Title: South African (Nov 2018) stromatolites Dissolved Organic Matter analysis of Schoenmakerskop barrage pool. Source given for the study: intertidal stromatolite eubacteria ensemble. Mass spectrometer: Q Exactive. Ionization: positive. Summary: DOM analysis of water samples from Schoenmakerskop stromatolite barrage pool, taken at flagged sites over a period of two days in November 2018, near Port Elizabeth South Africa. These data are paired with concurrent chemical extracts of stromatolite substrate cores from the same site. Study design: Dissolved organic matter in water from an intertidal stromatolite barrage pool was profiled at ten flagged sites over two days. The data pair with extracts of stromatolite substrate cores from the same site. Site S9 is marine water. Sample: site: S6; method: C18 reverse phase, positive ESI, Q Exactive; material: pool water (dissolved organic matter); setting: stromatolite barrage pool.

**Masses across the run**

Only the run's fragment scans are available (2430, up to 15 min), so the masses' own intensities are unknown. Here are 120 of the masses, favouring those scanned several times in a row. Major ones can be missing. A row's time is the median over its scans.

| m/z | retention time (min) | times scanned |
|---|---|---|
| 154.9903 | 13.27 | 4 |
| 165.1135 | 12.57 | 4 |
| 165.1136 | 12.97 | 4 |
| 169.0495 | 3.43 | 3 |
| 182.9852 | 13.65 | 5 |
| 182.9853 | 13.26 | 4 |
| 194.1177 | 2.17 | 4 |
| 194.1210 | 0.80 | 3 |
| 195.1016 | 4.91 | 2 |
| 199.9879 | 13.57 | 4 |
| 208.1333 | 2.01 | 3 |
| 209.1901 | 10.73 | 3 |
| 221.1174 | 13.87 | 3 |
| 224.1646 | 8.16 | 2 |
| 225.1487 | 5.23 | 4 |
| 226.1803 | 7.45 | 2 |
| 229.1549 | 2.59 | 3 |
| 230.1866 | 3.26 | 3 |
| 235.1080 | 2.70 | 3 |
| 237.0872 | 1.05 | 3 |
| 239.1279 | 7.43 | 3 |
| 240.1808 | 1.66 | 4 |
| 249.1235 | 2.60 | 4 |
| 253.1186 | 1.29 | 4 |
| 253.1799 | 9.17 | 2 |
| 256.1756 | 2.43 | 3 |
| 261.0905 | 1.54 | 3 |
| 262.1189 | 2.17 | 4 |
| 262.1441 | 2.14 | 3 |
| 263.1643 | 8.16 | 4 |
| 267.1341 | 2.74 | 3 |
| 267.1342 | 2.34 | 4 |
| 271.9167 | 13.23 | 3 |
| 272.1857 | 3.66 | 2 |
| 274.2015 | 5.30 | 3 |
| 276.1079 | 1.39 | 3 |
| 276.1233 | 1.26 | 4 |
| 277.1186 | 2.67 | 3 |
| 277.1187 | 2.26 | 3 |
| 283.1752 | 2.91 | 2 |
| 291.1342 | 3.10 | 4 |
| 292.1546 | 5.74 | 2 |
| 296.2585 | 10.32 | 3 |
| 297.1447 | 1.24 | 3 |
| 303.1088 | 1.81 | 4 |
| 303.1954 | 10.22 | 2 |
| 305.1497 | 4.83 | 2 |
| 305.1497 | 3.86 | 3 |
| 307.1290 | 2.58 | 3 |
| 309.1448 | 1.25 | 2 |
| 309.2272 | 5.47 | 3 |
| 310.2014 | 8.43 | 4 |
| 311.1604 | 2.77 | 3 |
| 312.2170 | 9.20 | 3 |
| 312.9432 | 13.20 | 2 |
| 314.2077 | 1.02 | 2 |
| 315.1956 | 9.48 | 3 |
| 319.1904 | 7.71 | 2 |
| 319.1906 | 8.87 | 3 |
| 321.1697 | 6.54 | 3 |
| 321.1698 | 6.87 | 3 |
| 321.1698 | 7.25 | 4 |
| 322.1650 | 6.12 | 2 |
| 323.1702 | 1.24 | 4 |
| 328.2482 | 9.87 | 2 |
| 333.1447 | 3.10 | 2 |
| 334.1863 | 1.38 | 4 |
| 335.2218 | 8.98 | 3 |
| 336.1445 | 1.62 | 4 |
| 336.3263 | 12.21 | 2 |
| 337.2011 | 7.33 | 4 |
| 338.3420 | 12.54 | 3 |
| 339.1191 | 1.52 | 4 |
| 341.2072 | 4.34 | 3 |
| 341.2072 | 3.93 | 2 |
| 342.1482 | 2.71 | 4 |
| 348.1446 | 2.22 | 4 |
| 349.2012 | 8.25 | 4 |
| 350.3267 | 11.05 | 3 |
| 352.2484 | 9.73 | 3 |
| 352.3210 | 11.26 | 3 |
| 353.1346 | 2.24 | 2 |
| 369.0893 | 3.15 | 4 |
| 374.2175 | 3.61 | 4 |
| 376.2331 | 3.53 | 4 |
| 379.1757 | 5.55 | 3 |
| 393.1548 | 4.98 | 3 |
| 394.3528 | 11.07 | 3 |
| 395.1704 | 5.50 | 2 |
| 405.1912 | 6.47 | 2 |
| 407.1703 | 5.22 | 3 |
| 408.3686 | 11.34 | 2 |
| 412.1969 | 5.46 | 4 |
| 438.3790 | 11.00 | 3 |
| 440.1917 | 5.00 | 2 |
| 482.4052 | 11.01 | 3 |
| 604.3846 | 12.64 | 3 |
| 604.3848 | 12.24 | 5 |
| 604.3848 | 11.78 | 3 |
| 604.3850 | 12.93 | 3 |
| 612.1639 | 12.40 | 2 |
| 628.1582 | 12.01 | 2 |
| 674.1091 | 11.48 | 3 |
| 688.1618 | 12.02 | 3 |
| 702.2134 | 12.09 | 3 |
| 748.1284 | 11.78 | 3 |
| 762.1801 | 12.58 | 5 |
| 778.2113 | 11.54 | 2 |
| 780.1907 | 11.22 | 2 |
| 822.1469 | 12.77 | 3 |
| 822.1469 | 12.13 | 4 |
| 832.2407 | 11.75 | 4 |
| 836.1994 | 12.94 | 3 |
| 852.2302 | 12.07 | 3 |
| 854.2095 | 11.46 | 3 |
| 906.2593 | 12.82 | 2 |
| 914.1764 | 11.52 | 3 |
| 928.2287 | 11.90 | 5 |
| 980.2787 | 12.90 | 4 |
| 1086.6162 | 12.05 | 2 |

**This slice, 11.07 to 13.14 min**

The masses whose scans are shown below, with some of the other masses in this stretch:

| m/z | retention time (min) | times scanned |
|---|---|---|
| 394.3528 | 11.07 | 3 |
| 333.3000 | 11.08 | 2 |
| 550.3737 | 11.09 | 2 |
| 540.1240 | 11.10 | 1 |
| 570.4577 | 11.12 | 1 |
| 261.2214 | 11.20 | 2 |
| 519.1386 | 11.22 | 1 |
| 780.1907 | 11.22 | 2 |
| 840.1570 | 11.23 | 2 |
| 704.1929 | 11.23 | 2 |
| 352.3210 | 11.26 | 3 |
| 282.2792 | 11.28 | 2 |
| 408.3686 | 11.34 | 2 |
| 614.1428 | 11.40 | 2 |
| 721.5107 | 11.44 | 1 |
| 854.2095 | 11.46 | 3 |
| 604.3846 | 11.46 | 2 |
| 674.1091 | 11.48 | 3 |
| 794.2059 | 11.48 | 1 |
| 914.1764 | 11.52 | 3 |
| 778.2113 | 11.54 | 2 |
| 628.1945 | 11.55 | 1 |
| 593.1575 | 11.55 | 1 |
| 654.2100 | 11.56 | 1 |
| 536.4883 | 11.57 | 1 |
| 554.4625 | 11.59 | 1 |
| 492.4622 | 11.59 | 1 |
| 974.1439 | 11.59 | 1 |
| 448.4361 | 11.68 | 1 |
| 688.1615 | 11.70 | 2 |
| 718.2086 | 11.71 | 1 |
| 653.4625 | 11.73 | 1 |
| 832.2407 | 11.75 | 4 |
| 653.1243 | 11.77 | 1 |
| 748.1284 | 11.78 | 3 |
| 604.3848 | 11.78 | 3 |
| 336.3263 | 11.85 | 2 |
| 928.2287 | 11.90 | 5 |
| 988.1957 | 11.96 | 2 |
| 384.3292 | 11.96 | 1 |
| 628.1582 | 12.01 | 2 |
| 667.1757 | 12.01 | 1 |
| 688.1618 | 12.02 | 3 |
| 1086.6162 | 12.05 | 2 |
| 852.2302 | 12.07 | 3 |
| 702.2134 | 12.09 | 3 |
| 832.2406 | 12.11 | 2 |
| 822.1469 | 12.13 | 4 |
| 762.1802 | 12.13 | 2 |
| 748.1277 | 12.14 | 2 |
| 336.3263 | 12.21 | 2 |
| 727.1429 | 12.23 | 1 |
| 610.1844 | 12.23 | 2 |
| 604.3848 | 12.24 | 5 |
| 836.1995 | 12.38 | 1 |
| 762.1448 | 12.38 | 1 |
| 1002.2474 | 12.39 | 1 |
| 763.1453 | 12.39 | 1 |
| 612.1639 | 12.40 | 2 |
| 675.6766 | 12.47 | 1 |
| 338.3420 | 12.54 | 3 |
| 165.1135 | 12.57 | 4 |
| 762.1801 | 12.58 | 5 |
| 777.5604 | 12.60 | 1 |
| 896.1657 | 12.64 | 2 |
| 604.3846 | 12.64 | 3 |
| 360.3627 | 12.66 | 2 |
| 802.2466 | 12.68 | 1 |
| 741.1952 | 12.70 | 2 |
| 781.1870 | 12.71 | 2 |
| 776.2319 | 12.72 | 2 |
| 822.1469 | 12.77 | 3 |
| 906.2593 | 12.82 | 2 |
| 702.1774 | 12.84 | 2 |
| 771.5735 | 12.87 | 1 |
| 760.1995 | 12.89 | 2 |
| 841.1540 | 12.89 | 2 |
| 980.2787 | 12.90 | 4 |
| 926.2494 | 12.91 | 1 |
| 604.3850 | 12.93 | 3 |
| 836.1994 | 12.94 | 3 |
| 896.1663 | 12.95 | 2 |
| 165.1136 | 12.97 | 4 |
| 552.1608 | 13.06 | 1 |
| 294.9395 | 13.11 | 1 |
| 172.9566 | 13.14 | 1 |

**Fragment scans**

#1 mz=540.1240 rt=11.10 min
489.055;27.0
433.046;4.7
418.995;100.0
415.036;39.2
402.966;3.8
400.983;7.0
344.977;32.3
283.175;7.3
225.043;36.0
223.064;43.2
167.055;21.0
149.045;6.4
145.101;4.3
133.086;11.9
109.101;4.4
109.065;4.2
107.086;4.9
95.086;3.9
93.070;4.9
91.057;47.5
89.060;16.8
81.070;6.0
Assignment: Small ions: 133.086 C6H13O3+, 89.060 C4H9O2+, 81.070 C6H9+. Commonly read as 89.060 (polyethylene glycol unit), though other structures fit.

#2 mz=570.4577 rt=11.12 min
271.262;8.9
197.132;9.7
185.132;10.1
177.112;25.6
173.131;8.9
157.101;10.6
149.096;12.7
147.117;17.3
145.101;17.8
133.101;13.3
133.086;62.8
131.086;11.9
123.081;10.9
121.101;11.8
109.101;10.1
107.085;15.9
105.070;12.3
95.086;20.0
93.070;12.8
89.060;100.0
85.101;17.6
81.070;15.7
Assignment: Best ion formula, uncertain: C29H64NO9+. Estimated probability 0.58.
Fragment ions:
- m/z 81.070 C6H9+
- m/z 85.101 C6H13+
- m/z 89.060 C4H9O2+
- m/z 93.070 C7H9+
- m/z 95.086 C7H11+
- m/z 105.070 C8H9+
- m/z 107.085 C8H11+
- m/z 109.101 C8H13+
- m/z 131.086 C10H11+
- m/z 133.086 C6H13O3+
- m/z 133.101 C10H13+
- m/z 145.101 C11H13+
- m/z 147.117 C11H15+
- m/z 149.096 C10H13O+
- m/z 157.101 C12H13+
- m/z 173.131 C13H17+
- m/z 177.112 C8H17O4+
- m/z 185.132 C14H17+
- m/z 197.132 C15H17+
- m/z 271.262 C17H35O2+

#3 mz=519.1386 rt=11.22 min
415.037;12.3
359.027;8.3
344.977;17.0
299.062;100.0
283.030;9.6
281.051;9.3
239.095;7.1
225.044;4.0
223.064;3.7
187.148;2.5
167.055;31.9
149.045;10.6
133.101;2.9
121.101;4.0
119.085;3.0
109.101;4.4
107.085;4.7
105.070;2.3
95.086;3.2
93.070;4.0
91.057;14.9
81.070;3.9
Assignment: Likely siloxane background ion. Estimated probability 0.95.

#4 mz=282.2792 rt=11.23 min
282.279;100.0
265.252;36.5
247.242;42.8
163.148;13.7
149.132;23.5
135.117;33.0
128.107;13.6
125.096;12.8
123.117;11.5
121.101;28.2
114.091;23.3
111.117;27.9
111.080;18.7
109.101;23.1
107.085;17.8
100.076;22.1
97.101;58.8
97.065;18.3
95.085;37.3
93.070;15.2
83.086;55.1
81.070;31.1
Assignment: Tentatively the lipid FA 18:1 amide (C18H35NO, [M+H]+). Estimated probability 0.64.
Fragment ions:
- m/z 81.070 C6H9+
- m/z 83.086 C6H11+
- m/z 93.070 C7H9+
- m/z 95.085 C7H11+
- m/z 97.065 C6H9O+
- m/z 97.101 C7H13+
- m/z 100.076 C5H10NO+
- m/z 107.085 C8H11+
- m/z 109.101 C8H13+
- m/z 111.080 C7H11O+
- m/z 111.117 C8H15+
- m/z 114.091 C6H12NO+
- m/z 123.117 C9H15+
- m/z 125.096 C8H13O+
- m/z 128.107 C7H14NO+
- m/z 135.117 C10H15+
- m/z 149.132 C11H17+
- m/z 247.242 C18H31+ loss of H2O + NH3
- m/z 265.252 C18H33O+ loss of NH3
- m/z 282.279 precursor

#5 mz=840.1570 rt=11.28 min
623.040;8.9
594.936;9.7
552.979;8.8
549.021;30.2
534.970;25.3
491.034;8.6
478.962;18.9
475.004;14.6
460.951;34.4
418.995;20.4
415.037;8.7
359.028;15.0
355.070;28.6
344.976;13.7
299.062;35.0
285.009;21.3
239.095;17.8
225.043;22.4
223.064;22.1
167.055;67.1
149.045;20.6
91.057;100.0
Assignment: Likely siloxane background ion. Estimated probability 0.95.

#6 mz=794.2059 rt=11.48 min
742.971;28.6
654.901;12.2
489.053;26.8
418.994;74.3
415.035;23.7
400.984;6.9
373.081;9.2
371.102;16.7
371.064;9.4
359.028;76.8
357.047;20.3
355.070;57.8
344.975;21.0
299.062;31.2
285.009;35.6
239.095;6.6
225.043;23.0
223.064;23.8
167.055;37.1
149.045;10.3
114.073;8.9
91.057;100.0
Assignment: Likely siloxane background ion. Estimated probability 0.95.

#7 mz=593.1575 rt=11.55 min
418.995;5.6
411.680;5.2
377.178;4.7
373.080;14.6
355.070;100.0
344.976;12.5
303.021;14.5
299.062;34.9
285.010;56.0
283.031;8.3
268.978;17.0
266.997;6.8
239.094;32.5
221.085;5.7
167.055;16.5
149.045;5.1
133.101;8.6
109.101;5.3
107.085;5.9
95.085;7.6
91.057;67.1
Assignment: Likely siloxane background ion. Estimated probability 0.95.

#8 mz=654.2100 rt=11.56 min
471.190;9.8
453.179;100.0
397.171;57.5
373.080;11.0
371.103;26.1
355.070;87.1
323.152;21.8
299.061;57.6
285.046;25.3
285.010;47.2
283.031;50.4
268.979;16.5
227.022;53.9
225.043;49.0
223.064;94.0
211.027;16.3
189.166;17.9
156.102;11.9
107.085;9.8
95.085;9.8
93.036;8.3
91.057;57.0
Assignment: Likely siloxane background ion. Estimated probability 0.95.

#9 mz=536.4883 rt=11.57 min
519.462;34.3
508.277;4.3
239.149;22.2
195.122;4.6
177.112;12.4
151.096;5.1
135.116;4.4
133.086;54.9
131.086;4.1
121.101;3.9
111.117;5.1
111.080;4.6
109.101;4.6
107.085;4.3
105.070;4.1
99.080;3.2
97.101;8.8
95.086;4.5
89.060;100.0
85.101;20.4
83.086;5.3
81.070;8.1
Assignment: Ion C30H66NO6+, likely [M+NH4]+ of C30H62O6; structure open. Estimated probability 0.75.
Possible structures for C30H62O6 [M+NH4]+ (probability):
- 0.25 CCCCCCCCCCOCCOCCOCCOCCOCCOCCCCCCCCCC
- 0.10 CCCCCCCCCCCCCCCCCCCCOCCOCCOCCOCCOCCO (in silico)
- 0.65 something else
Fragment ions:
- m/z 81.070 C6H9+
- m/z 83.086 C6H11+
- m/z 85.101 C6H13+
- m/z 95.086 C7H11+
- m/z 97.101 C7H13+
- m/z 105.070 C8H9+
- m/z 107.085 C8H11+
- m/z 109.101 C8H13+
- m/z 111.080 C7H11O+
- m/z 111.117 C8H15+
- m/z 131.086 C10H11+
- m/z 135.116 C10H15+
- m/z 151.096 C6H15O4+
- m/z 195.122 C8H19O5+
- m/z 239.149 C10H23O6+
- m/z 519.462 C30H63O6+ loss of NH3

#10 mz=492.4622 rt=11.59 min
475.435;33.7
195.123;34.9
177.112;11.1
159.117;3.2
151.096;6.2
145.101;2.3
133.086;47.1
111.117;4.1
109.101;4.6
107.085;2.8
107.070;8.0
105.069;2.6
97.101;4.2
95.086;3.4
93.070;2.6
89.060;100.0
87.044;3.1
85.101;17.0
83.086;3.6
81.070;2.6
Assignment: Tentatively 2-[2-[2-(2-icosoxyethoxy)ethoxy]ethoxy]ethanol, CCCCCCCCCCCCCCCCCCCCOCCOCCOCCOCCO or a related isomer (C28H58O5, [M+NH4]+). Estimated probability 0.51.
Possible structures for C28H58O5 [M+NH4]+ (probability):
- 0.35 2-[2-[2-(2-icosoxyethoxy)ethoxy]ethoxy]ethanol, CCCCCCCCCCCCCCCCCCCCOCCOCCOCCOCCO
- 0.65 something else
Fragment ions:
- m/z 85.101 C6H13+
- m/z 97.101 C7H13+
- m/z 107.070 C4H11O3+
- m/z 109.101 C8H13+
- m/z 111.117 C8H15+
- m/z 151.096 C6H15O4+
- m/z 195.123 C8H19O5+
- m/z 475.435 C28H59O5+ loss of NH3

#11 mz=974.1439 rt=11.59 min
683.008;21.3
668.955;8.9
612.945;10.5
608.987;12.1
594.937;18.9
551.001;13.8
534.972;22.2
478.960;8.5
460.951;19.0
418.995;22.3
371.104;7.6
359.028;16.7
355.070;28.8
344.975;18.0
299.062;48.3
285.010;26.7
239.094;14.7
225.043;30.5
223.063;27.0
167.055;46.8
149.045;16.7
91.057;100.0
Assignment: Likely siloxane background ion. Estimated probability 0.95.

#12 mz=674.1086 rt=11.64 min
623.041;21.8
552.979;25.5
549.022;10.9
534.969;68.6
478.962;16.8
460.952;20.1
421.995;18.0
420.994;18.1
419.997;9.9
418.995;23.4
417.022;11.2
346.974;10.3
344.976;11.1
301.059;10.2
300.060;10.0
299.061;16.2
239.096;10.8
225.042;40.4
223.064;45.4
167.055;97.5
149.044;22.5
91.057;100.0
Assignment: Small ions: 149.044 C5H9O5+.

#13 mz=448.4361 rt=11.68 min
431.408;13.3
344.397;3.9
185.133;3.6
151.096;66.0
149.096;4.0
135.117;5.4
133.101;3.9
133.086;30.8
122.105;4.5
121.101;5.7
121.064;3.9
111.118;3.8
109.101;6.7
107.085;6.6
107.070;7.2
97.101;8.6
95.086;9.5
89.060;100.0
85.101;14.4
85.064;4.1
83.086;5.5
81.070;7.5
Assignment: Ion C26H58NO4+, likely [M+NH4]+ of C26H54O4; structure open. Estimated probability 0.86. Class: Organooxygen compounds.
Fragment ions:
- m/z 81.070 C6H9+
- m/z 83.086 C6H11+
- m/z 85.064 C5H9O+
- m/z 85.101 C6H13+
- m/z 95.086 C7H11+
- m/z 97.101 C7H13+
- m/z 107.070 C4H11O3+
- m/z 107.085 C8H11+
- m/z 109.101 C8H13+
- m/z 135.117 C10H15+
- m/z 151.096 C6H15O4+
- m/z 431.408 C26H55O4+ loss of NH3

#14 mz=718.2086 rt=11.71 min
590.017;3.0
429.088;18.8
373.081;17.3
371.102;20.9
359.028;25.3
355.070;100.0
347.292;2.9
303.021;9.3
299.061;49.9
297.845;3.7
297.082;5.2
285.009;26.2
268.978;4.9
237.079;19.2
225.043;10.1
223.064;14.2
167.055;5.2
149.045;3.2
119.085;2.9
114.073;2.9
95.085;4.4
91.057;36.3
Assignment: Likely siloxane background ion. Estimated probability 0.95.

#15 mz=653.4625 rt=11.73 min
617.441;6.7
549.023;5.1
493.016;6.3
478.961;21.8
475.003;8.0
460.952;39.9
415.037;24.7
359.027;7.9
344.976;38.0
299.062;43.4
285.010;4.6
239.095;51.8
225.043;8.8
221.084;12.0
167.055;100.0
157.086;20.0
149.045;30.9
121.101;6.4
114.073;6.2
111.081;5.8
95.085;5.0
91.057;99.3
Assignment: Composition C37H65O9+; not identified further. A better scan would help confirm this. Much of the strong signal is not assigned to this ion.

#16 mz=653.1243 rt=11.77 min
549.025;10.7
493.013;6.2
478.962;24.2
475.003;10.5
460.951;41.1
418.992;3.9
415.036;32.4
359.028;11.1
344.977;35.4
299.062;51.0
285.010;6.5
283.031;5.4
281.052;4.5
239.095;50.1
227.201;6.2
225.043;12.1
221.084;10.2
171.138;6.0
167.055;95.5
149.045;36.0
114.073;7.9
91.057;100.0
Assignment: Likely siloxane background ion. Estimated probability 0.95.

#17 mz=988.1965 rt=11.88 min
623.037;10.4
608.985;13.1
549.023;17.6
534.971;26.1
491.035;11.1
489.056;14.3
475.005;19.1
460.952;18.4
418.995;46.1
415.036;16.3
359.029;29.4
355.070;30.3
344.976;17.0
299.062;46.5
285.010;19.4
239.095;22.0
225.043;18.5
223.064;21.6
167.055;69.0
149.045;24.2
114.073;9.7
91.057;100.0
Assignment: Likely siloxane background ion. Estimated probability 0.95.

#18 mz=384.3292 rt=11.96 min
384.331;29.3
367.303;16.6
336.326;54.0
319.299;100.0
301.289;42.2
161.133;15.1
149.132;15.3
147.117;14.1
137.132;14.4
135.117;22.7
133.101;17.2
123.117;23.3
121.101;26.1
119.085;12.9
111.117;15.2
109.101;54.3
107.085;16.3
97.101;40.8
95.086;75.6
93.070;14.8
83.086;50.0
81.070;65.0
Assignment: Ion C23H46NOS+, likely [M+H]+ of C23H45NOS; structure open. Estimated probability 0.85.
Fragment ions:
- m/z 81.070 C6H9+
- m/z 83.086 C6H11+
- m/z 93.070 C7H9+
- m/z 95.086 C7H11+
- m/z 97.101 C7H13+
- m/z 107.085 C8H11+
- m/z 109.101 C8H13+
- m/z 111.117 C8H15+
- m/z 119.085 C9H11+
- m/z 123.117 C9H15+
- m/z 133.101 C10H13+
- m/z 135.117 C10H15+
- m/z 137.132 C10H17+
- m/z 147.117 C11H15+
- m/z 149.132 C11H17+
- m/z 161.133 C12H17+
- m/z 301.289 C22H37+
- m/z 319.299 C22H39O+
- m/z 336.326 C22H42NO+ loss of CH4S
- m/z 367.303 C23H43OS+ loss of NH3
- m/z 384.331 precursor

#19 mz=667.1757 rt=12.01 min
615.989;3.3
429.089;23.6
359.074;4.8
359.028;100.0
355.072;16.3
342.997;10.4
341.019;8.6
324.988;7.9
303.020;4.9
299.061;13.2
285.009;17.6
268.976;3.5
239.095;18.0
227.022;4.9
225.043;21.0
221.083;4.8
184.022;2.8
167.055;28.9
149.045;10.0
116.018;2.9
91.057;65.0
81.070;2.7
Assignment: Likely siloxane background ion. Estimated probability 0.95.

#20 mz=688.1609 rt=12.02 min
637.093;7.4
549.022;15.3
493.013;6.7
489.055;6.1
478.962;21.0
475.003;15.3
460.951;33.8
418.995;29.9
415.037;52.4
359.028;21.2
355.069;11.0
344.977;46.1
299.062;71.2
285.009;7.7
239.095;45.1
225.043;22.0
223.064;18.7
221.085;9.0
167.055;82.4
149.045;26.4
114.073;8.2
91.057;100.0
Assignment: Likely siloxane background ion. Estimated probability 0.95.

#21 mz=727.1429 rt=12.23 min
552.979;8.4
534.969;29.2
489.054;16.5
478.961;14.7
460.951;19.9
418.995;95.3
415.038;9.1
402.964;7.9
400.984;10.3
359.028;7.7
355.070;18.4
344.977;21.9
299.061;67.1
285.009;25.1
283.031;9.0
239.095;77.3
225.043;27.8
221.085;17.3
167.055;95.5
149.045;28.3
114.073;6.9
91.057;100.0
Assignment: Likely siloxane background ion. Estimated probability 0.95.

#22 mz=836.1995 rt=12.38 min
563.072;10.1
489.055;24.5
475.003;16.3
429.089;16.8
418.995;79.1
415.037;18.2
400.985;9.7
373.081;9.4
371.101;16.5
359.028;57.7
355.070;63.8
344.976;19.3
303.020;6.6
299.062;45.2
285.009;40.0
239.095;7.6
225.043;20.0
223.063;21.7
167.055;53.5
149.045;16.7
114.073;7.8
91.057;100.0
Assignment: Likely siloxane background ion. Estimated probability 0.95.

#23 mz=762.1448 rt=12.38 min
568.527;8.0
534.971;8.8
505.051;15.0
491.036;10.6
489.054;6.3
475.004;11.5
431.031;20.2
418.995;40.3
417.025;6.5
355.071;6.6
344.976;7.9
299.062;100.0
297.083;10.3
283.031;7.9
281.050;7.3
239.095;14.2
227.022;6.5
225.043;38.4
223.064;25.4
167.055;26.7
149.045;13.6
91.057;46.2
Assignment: Likely siloxane background ion. Estimated probability 0.95.

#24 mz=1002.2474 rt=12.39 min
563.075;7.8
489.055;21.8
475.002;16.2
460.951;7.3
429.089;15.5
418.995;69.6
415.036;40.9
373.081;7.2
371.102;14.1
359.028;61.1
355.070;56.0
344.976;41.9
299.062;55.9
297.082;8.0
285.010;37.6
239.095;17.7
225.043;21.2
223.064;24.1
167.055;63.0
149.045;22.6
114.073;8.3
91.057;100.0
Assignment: Likely siloxane background ion. Estimated probability 0.95.

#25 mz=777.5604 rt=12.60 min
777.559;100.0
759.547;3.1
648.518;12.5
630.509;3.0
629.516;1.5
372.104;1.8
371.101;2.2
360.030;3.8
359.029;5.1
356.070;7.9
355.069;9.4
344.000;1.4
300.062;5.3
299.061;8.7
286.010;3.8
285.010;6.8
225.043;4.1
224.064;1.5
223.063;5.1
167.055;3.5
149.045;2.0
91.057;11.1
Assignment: Likely siloxane background ion. Estimated probability 0.95.

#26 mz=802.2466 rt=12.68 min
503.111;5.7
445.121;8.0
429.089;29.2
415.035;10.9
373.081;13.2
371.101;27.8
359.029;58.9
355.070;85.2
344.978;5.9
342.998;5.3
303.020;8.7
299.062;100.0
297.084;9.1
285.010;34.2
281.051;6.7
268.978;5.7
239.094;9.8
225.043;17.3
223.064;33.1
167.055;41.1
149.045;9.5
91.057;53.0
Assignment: Likely siloxane background ion. Estimated probability 0.95.

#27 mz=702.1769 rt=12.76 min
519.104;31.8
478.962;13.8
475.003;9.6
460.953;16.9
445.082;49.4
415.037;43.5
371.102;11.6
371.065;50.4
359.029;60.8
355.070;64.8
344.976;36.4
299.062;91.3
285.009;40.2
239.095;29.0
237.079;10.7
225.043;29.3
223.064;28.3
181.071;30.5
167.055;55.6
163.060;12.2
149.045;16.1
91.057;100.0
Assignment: Likely siloxane background ion. Estimated probability 0.95.

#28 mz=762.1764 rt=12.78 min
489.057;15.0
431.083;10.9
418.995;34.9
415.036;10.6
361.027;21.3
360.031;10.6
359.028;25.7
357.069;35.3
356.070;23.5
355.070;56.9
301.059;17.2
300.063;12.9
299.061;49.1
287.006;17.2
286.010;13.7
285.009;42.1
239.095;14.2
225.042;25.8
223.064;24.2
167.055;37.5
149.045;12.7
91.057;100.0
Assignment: Likely siloxane background ion. Estimated probability 0.95.

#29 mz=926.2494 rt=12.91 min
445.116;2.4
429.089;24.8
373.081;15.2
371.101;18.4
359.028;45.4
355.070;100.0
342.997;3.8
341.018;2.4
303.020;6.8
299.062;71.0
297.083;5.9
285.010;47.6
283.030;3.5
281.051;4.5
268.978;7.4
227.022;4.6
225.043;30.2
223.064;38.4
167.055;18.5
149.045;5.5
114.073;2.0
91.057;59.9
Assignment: Likely siloxane background ion. Estimated probability 0.95.

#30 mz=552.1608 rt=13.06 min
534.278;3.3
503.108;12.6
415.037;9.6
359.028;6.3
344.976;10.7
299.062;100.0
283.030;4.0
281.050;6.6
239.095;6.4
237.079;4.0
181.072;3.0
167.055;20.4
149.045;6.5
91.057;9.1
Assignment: Likely siloxane background ion. Estimated probability 0.95.

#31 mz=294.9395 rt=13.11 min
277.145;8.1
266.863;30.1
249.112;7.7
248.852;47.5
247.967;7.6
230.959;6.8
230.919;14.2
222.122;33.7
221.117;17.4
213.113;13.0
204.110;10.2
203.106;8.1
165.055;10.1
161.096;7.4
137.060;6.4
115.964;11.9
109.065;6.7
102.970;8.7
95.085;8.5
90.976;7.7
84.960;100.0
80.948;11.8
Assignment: Likely salt cluster ion. Estimated probability 0.80.

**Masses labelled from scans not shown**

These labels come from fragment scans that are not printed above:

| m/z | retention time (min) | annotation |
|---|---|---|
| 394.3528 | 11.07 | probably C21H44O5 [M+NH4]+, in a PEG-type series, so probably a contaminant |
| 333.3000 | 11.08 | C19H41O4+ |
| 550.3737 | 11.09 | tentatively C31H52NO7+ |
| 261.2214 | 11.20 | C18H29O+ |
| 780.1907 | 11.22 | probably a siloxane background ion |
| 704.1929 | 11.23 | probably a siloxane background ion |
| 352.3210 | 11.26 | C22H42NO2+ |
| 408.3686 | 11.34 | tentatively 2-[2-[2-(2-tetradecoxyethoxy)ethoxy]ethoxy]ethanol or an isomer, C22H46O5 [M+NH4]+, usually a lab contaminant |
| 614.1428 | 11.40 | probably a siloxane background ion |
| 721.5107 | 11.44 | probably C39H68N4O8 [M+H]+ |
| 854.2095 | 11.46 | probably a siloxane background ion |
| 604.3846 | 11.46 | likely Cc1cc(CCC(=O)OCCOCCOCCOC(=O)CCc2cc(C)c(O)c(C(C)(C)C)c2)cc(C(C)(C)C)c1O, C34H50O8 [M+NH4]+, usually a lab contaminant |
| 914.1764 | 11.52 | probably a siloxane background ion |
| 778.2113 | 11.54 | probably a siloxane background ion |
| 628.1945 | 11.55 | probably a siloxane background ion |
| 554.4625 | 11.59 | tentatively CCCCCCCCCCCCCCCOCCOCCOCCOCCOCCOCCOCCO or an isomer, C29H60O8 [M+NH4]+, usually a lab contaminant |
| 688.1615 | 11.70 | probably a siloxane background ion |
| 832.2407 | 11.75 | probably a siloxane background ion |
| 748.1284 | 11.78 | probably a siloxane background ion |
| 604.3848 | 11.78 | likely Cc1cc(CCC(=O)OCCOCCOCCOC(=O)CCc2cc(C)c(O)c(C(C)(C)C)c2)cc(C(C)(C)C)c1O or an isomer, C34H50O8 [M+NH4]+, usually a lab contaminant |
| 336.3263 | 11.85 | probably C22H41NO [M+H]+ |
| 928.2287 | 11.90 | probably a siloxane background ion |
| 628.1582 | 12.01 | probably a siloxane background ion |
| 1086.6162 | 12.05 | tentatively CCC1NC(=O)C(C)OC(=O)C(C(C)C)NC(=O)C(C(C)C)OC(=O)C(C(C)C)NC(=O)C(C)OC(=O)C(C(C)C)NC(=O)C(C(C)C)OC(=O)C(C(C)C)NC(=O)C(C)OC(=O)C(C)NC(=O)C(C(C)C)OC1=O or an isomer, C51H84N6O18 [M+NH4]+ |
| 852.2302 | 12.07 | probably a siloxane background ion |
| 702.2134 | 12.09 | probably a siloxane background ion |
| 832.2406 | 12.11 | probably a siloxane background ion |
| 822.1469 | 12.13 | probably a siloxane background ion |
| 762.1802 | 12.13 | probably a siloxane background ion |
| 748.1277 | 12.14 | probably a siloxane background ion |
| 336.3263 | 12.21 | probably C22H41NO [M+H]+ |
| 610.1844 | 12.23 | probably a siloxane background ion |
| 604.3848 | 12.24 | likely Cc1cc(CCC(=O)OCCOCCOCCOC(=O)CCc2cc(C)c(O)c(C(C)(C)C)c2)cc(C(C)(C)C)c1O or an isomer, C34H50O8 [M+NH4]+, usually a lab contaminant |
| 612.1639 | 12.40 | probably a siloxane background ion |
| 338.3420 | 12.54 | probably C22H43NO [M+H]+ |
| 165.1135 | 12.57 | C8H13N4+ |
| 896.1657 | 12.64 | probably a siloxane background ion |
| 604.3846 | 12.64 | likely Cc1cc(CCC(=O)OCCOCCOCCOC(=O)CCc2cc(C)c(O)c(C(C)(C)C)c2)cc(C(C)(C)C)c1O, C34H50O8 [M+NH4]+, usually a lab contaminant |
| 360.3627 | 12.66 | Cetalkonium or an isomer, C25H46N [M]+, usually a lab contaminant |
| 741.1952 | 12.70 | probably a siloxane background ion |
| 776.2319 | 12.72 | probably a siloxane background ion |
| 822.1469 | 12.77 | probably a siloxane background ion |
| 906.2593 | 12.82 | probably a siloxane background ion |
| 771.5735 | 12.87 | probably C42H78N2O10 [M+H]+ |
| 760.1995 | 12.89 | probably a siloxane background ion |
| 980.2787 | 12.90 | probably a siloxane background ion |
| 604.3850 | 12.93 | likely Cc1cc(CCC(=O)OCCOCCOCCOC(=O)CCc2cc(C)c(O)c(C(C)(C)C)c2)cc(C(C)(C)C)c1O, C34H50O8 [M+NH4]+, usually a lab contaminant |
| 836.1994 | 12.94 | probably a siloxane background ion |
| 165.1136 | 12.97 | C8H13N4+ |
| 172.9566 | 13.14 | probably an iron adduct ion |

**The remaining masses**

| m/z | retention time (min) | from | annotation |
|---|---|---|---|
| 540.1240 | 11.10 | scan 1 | unknown |
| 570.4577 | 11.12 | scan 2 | tentatively C29H64NO9+, in a PEG-type series, so probably a contaminant |
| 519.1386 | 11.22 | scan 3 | probably a siloxane background ion |
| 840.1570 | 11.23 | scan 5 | probably a siloxane background ion |
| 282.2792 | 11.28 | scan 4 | tentatively FA 18:1 amide, C18H35NO [M+H]+, usually a lab contaminant |
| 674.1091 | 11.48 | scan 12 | unknown |
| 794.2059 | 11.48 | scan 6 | probably a siloxane background ion |
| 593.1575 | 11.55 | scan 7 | probably a siloxane background ion |
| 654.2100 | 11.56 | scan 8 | probably a siloxane background ion |
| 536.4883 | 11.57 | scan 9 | probably C30H62O6 [M+NH4]+ |
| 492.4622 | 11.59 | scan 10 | tentatively 2-[2-[2-(2-icosoxyethoxy)ethoxy]ethoxy]ethanol or an isomer, C28H58O5 [M+NH4]+, usually a lab contaminant |
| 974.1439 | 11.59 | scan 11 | probably a siloxane background ion |
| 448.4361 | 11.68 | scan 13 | probably C26H54O4 [M+NH4]+ |
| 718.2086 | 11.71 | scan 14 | probably a siloxane background ion |
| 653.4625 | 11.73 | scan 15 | probably C37H65O9+ (the spectrum may be mixed) |
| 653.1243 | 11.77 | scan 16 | probably a siloxane background ion |
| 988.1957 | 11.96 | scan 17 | probably a siloxane background ion |
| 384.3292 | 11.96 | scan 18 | probably C23H45NOS [M+H]+ |
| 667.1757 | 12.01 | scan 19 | probably a siloxane background ion |
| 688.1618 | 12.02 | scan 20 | probably a siloxane background ion |
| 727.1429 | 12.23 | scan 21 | probably a siloxane background ion |
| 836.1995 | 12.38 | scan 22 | probably a siloxane background ion |
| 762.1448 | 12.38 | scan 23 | probably a siloxane background ion |
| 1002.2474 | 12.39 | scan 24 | probably a siloxane background ion |
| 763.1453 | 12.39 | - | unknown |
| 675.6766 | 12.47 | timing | probably [2M+H]+ of the molecule that gives 338.3420 (C22H43NO) |
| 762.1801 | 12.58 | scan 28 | probably a siloxane background ion |
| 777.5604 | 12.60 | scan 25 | probably a siloxane background ion |
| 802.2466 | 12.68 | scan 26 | probably a siloxane background ion |
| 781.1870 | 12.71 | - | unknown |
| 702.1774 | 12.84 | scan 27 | probably a siloxane background ion |
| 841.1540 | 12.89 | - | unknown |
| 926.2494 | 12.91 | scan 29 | probably a siloxane background ion |
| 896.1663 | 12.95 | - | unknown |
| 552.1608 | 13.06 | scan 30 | probably a siloxane background ion |
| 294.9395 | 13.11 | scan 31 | probably a salt cluster ion |

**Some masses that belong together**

- At 12.54 min, 2 masses probably come from one molecule, C22H43NO: 338.3420 [M+H]+ and 675.6766 [2M+H]+.